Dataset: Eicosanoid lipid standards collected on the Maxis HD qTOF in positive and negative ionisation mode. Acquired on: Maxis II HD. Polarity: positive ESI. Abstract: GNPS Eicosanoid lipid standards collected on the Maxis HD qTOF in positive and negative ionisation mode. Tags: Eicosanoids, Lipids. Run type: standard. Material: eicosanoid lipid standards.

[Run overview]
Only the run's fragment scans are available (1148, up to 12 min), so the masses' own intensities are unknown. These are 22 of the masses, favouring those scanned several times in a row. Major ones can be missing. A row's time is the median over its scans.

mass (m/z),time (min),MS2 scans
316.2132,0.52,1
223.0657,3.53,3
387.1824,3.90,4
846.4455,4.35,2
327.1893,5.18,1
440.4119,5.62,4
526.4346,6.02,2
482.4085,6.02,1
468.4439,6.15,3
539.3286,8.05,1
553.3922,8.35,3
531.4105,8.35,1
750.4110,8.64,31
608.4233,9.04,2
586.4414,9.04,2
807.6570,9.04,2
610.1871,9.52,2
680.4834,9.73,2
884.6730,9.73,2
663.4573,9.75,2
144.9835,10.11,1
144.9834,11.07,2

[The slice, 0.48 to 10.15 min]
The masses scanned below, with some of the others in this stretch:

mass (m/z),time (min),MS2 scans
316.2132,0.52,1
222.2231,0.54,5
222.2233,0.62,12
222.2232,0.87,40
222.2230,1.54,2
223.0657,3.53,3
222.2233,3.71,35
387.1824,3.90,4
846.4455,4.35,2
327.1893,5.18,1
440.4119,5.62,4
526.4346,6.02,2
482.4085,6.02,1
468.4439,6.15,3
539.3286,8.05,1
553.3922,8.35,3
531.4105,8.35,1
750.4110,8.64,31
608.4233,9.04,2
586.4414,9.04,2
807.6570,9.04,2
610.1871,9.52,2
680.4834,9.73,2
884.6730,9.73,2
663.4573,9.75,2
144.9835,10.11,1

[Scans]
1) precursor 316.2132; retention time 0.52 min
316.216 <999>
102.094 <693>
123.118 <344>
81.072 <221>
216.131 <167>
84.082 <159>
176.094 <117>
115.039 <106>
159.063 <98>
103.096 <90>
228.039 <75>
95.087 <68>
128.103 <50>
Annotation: Likely formula C16H29NO5 ([M+H]+, ion C16H30NO5+).
Assigned peaks: 316.216 = precursor; 176.094 = C7H14NO4+; 123.118 = C9H15+; 115.039 = C5H7O3+; 102.094 = C5H12NO+; 95.087 = C7H11+; 84.082 = C5H10N+; 81.072 = C6H9+
Candidates for C16H29NO5 [M+H]+, with the chance of each: COC(=O)CCC(=O)OCCN1C(C)(C)CC(O)CC1(C)C (11%); CC1(C)CC(OC(=O)CCCC(=O)O)CC(C)(C)N1CCO (in silico) (3%); COC(=O)CCC(=O)OC1CC(C)(C)N(CCO)C(C)(C)C1 (in silico) (3%); none of these (83%)

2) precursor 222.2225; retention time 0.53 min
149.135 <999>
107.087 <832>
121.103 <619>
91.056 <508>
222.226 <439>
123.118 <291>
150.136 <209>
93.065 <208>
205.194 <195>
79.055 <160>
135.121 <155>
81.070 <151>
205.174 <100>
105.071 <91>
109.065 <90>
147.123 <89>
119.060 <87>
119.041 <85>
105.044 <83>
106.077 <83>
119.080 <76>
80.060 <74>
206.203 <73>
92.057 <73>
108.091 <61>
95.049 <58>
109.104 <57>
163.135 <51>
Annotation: The ion is C15H28N+.
Assigned peaks: 149.135 = C11H17+ (C4H11N lost); 123.118 = C9H15+ (C6H13N lost); 121.103 = C9H13+; 107.087 = C8H11+; 105.071 = C8H9+; 91.056 = C7H7+; 81.070 = C6H9+; 79.055 = C6H7+

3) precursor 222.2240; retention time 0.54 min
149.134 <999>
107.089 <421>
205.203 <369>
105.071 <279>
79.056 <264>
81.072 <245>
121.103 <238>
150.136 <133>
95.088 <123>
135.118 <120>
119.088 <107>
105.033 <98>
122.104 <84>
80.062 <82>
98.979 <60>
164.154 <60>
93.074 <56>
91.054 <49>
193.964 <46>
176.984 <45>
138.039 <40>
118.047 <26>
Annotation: The ion is C15H28N+.
Assigned peaks: 149.134 = C11H17+ (C4H11N lost); 135.118 = C10H15+ (C5H13N lost); 121.103 = C9H13+; 119.088 = C9H11+; 105.071 = C8H9+; 91.054 = C7H7+; 81.072 = C6H9+; 79.056 = C6H7+

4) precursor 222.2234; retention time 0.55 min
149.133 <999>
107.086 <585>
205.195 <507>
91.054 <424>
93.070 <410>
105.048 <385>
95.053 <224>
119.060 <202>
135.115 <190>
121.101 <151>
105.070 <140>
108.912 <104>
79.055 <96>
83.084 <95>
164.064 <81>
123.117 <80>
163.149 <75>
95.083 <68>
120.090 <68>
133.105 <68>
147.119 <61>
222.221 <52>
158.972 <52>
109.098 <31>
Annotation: The ion is C15H28N+.
Assigned peaks: 222.221 = precursor; 205.195 = C15H25+ (NH3 lost); 163.149 = C12H19+ (C3H9N lost); 149.133 = C11H17+ (C4H11N lost); 123.117 = C9H15+ (C6H13N lost); 121.101 = C9H13+; 107.086 = C8H11+; 105.070 = C8H9+; 93.070 = C7H9+; 91.054 = C7H7+; 79.055 = C6H7+

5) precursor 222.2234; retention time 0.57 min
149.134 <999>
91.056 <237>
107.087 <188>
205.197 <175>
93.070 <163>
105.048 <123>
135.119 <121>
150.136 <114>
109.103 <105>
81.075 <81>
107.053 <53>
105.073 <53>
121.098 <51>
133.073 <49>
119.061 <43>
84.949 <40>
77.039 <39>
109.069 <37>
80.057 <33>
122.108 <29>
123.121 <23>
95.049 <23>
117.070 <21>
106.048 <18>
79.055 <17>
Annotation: The ion is C15H28N+.
Assigned peaks: 205.197 = C15H25+ (NH3 lost); 149.134 = C11H17+ (C4H11N lost); 135.119 = C10H15+ (C5H13N lost); 109.103 = C8H13+; 107.087 = C8H11+; 93.070 = C7H9+; 91.056 = C7H7+

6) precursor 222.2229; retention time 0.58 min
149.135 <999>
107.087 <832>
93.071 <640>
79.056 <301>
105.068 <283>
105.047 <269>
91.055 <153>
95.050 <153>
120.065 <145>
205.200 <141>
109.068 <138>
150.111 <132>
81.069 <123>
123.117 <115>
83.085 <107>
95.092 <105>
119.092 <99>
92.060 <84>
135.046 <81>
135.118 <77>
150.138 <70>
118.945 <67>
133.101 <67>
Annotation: The ion is C15H28N+.
Assigned peaks: 149.135 = C11H17+ (C4H11N lost); 135.118 = C10H15+ (C5H13N lost); 123.117 = C9H15+ (C6H13N lost); 107.087 = C8H11+; 93.071 = C7H9+; 91.055 = C7H7+; 83.085 = C6H11+; 81.069 = C6H9+; 79.056 = C6H7+

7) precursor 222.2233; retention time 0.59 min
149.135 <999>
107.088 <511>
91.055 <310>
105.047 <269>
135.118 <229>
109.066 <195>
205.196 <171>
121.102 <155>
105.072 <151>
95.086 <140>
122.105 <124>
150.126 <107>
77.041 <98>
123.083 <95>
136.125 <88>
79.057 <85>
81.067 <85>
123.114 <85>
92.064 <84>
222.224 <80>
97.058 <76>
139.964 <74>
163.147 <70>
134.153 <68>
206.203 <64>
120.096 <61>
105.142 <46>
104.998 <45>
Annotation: The ion is C15H28N+.
Assigned peaks: 222.224 = precursor; 205.196 = C15H25+ (NH3 lost); 149.135 = C11H17+ (C4H11N lost); 135.118 = C10H15+ (C5H13N lost); 121.102 = C9H13+; 105.072 = C8H9+; 95.086 = C7H11+; 91.055 = C7H7+

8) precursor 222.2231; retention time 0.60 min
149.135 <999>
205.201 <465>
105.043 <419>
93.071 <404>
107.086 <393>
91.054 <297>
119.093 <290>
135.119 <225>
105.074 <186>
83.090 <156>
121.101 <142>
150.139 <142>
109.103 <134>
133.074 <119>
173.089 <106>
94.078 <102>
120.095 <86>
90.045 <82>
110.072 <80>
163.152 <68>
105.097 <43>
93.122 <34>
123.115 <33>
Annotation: The ion is C15H28N+.
Assigned peaks: 149.135 = C11H17+ (C4H11N lost); 135.119 = C10H15+ (C5H13N lost); 121.101 = C9H13+; 109.103 = C8H13+; 107.086 = C8H11+; 93.071 = C7H9+; 91.054 = C7H7+

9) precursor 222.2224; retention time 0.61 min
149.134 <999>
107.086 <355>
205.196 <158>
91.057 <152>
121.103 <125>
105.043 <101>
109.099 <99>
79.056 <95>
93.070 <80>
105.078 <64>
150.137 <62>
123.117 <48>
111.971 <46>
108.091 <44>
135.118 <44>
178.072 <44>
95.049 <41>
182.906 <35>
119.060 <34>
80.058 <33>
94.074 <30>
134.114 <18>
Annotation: The ion is C15H28N+.
Assigned peaks: 205.196 = C15H25+ (NH3 lost); 149.134 = C11H17+ (C4H11N lost); 135.118 = C10H15+ (C5H13N lost); 123.117 = C9H15+ (C6H13N lost); 121.103 = C9H13+; 107.086 = C8H11+; 93.070 = C7H9+; 79.056 = C6H7+

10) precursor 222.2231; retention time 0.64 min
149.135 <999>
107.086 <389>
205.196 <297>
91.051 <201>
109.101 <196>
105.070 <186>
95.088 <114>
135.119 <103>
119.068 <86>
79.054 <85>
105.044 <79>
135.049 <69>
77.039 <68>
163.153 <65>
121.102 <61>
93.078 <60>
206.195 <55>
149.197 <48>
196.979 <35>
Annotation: The ion is C15H28N+.
Assigned peaks: 205.196 = C15H25+ (NH3 lost); 149.135 = C11H17+ (C4H11N lost); 135.119 = C10H15+ (C5H13N lost); 121.102 = C9H13+; 109.101 = C8H13+; 107.086 = C8H11+; 105.070 = C8H9+; 95.088 = C7H11+; 79.054 = C6H7+; 77.039 = C6H5+

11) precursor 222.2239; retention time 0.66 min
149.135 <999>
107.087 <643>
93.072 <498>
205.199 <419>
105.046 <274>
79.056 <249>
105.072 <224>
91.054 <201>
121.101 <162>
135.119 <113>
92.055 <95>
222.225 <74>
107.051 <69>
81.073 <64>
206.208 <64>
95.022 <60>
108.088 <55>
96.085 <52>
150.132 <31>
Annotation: The ion is C15H28N+.
Assigned peaks: 222.225 = precursor; 149.135 = C11H17+ (C4H11N lost); 135.119 = C10H15+ (C5H13N lost); 121.101 = C9H13+; 107.087 = C8H11+; 105.072 = C8H9+; 93.072 = C7H9+; 91.054 = C7H7+; 79.056 = C6H7+

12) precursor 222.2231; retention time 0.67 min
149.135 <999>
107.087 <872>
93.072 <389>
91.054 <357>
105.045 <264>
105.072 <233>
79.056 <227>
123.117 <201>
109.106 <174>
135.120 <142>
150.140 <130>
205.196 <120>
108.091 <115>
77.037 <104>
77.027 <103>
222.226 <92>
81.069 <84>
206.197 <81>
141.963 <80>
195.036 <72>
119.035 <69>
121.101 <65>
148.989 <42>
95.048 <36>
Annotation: The ion is C15H28N+.
Assigned peaks: 205.196 = C15H25+ (NH3 lost); 149.135 = C11H17+ (C4H11N lost); 123.117 = C9H15+ (C6H13N lost); 121.101 = C9H13+; 107.087 = C8H11+; 105.072 = C8H9+; 91.054 = C7H7+; 81.069 = C6H9+; 79.056 = C6H7+

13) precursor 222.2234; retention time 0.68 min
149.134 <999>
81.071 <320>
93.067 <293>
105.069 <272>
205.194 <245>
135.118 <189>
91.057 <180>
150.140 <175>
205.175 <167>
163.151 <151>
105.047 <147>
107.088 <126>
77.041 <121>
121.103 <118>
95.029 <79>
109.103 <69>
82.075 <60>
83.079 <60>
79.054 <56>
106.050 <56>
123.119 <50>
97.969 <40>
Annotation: The ion is C15H28N+.
Assigned peaks: 205.194 = C15H25+ (NH3 lost); 163.151 = C12H19+ (C3H9N lost); 149.134 = C11H17+ (C4H11N lost); 135.118 = C10H15+ (C5H13N lost); 123.119 = C9H15+ (C6H13N lost); 121.103 = C9H13+; 109.103 = C8H13+; 107.088 = C8H11+; 105.069 = C8H9+; 81.071 = C6H9+; 79.054 = C6H7+

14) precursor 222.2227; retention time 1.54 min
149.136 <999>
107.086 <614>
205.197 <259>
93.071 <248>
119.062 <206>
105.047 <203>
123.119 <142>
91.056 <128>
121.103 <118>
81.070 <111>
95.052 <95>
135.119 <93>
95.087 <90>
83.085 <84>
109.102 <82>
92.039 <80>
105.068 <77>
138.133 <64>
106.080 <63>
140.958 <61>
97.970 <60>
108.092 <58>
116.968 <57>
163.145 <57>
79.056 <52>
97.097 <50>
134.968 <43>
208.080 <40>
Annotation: The ion is C15H28N+.
Assigned peaks: 205.197 = C15H25+ (NH3 lost); 135.119 = C10H15+ (C5H13N lost); 123.119 = C9H15+ (C6H13N lost); 121.103 = C9H13+; 109.102 = C8H13+; 107.086 = C8H11+; 95.087 = C7H11+; 93.071 = C7H9+; 91.056 = C7H7+; 83.085 = C6H11+; 81.070 = C6H9+; 79.056 = C6H7+

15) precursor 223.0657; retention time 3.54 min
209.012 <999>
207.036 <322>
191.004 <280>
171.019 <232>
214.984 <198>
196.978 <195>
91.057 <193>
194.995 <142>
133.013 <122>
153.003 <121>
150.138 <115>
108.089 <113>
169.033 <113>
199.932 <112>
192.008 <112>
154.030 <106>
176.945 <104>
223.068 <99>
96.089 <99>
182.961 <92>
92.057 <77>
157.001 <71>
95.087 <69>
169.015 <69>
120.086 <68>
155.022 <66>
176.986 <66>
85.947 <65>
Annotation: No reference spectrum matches. No confident formula. Precursor loses 3 H2O to 169.033. Low-mass fragments fit 95.087 C7H11+.

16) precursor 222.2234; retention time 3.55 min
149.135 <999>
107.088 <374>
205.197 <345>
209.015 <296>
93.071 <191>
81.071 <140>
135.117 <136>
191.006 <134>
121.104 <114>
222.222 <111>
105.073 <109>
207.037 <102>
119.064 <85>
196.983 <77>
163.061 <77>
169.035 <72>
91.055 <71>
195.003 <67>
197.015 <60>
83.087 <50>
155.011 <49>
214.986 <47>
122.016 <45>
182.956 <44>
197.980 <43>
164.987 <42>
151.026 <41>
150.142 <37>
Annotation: The ion is C15H28N+. This scan alone may not settle the call.
Assigned peaks: 222.222 = precursor; 205.197 = C15H25+ (NH3 lost); 149.135 = C11H17+ (C4H11N lost); 135.117 = C10H15+ (C5H13N lost); 93.071 = C7H9+; 91.055 = C7H7+; 83.087 = C6H11+; 81.071 = C6H9+

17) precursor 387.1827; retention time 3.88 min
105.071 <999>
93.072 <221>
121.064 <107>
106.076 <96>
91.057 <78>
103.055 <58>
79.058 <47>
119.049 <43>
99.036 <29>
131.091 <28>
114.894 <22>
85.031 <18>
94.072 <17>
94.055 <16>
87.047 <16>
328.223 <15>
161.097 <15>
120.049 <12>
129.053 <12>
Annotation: [M+H]+ of C22H26O6; best candidate, uncertain: Cc1ccc(C2OC3COC(c4ccc(C)cc4)OC3C(C(O)CO)O2)cc1.
Assigned peaks: 121.064 = C8H9O+; 119.049 = C8H7O+; 105.071 = C8H9+; 103.055 = C8H7+; 93.072 = C7H9+
Candidates for C22H26O6 [M+H]+, with the chance of each: Cc1ccc(C2OC3COC(c4ccc(C)cc4)OC3C(C(O)CO)O2)cc1 (50%); Cc1ccc(C2OCC(C3OC(c4ccc(C)cc4)OC3C(O)CO)O2)cc1 (5%); Cc1ccc(C2OCC(C(O)C(O)C3COC(c4ccc(C)cc4)O3)O2)cc1 (4%); none of these (41%)

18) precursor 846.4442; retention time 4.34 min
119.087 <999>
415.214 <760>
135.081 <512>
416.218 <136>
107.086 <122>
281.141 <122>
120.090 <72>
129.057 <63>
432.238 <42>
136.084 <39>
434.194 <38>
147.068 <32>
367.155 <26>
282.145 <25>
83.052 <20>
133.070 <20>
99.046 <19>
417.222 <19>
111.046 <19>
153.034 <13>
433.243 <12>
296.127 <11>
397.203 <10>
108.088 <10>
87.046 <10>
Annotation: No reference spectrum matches. No confident formula. Low-mass fragments fit 119.087 C9H11+, 107.086 C8H11+.

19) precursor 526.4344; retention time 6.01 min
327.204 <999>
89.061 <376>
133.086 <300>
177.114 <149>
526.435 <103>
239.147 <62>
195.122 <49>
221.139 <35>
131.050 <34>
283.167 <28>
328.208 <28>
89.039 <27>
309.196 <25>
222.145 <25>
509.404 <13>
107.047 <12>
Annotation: Likely formula C27H56O8 ([M+NH4]+, ion C27H60NO8+).
Assigned peaks: 526.435 = precursor; 327.204 = C14H31O8+; 195.122 = C8H19O5+

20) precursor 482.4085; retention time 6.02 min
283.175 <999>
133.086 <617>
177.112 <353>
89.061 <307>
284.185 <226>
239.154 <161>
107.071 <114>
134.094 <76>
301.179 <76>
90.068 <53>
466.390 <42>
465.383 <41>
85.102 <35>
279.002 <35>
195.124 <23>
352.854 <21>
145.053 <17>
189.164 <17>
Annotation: Likely formula C25H52O7 ([M+NH4]+, ion C25H56NO7+).
Assigned peaks: 465.383 = C25H53O7+ (NH3 lost); 283.175 = C12H27O7+; 107.071 = C4H11O3+
Candidates for C25H52O7 [M+NH4]+, with the chance of each: CCCCCCCCCCCCCOCCOCCOCCOCCOCCOCCO (24%); CCCCCCCCCCCC(C)OCCOCCOCCOCCOCCOCCO (in silico) (8%); none of these (68%)

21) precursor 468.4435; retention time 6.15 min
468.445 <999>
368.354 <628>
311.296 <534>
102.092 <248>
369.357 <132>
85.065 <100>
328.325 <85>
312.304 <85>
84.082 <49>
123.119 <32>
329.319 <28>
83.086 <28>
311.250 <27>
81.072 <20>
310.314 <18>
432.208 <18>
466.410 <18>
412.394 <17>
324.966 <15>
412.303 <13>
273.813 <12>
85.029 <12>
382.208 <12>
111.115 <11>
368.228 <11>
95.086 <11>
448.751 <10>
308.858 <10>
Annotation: [M+H]+ of C29H57NO3; a weak lead is CCCCCCCCCCCCCCCCCC(=O)OCCN1C(C)(C)CC(O)CC1(C)C or something close to it. Likely class: Fatty Acyls.
Assigned peaks: 468.445 = precursor; 368.354 = C23H46NO2+; 328.325 = C20H42NO2+; 311.296 = C20H39O2+; 123.119 = C9H15+; 102.092 = C5H12NO+; 85.065 = C5H9O+; 84.082 = C5H10N+; 83.086 = C6H11+

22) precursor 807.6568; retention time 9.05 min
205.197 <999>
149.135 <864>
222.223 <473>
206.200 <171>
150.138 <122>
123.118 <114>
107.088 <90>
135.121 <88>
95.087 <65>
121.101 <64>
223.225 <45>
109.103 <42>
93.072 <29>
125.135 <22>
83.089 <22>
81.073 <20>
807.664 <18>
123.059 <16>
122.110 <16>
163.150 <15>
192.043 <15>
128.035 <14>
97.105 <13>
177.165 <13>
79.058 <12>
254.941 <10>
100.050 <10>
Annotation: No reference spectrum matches. No confident formula. Low-mass fragments fit 149.135 C11H17+, 123.118 C9H15+, 107.088 C8H11+, 95.087 C7H11+.

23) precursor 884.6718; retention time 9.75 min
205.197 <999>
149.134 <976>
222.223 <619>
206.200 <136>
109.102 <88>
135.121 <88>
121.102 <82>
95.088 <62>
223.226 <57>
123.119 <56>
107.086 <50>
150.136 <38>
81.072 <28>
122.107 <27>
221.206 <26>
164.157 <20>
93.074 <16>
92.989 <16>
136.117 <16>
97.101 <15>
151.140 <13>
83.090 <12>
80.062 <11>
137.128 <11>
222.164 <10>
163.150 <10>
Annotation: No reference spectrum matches. No confident formula. Low-mass fragments fit 149.134 C11H17+, 123.119 C9H15+, 95.088 C7H11+.

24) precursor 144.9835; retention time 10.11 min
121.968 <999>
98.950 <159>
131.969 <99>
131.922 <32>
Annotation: The ion is C5H2N2NaS+. Much of the strong signal is not assigned to this ion.

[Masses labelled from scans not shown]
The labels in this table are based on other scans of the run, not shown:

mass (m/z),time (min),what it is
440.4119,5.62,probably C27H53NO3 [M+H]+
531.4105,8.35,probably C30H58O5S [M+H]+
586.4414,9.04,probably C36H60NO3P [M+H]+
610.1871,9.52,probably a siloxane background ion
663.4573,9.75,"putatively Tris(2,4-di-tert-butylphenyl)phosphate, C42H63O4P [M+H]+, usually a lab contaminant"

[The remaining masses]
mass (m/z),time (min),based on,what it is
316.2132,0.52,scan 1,probably C16H29NO5 [M+H]+
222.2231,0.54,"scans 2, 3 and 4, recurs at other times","C15H28N+ (perhaps background, or a peak's tail)"
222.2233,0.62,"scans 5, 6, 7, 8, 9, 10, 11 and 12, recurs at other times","C15H28N+ (perhaps background, or a peak's tail)"
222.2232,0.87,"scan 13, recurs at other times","C15H28N+ (perhaps background, or a peak's tail)"
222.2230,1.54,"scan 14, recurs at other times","C15H28N+ (perhaps background, or a peak's tail)"
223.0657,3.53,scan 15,unassigned
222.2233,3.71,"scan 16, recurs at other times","probably C15H28N+ (perhaps background, or a peak's tail)"
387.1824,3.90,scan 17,"tentatively Cc1ccc(C2OC3COC(c4ccc(C)cc4)OC3C(C(O)CO)O2)cc1, C22H26O6 [M+H]+"
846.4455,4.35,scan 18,unassigned
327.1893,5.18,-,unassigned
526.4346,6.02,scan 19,probably C27H56O8 [M+NH4]+
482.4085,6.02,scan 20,probably C25H52O7 [M+NH4]+
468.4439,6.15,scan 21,"tentatively CCCCCCCCCCCCCCCCCC(=O)OCCN1C(C)(C)CC(O)CC1(C)C or an isomer, C29H57NO3 [M+H]+, usually a lab contaminant"
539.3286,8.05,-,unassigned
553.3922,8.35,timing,probably [M+Na]+ of the molecule that gives 531.4105 (C30H58O5S)
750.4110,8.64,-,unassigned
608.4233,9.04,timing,probably [M+Na]+ of the molecule that gives 586.4414 (C36H60NO3P)
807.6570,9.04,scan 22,unassigned
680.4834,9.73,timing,"probably [M+NH4]+ of the molecule that gives 663.4573 (putatively Tris(2,4-di-tert-butylphenyl)phosphate), usually a lab contaminant"
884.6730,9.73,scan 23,unassigned
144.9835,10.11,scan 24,probably C5H2N2NaS+ (the spectrum may be mixed)

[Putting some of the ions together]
- At 8.35 min, 2 masses probably come from one molecule, C30H58O5S: 531.4105 [M+H]+ and 553.3922 [M+Na]+.
- At 9.04 min, 2 masses probably come from one molecule, C36H60NO3P: 586.4414 [M+H]+ and 608.4233 [M+Na]+.
- At 9.75 min, 2 masses probably come from one molecule, putatively Tris(2,4-di-tert-butylphenyl)phosphate (C42H63O4P), usually a lab contaminant: 663.4573 [M+H]+ and 680.4834 [M+NH4]+.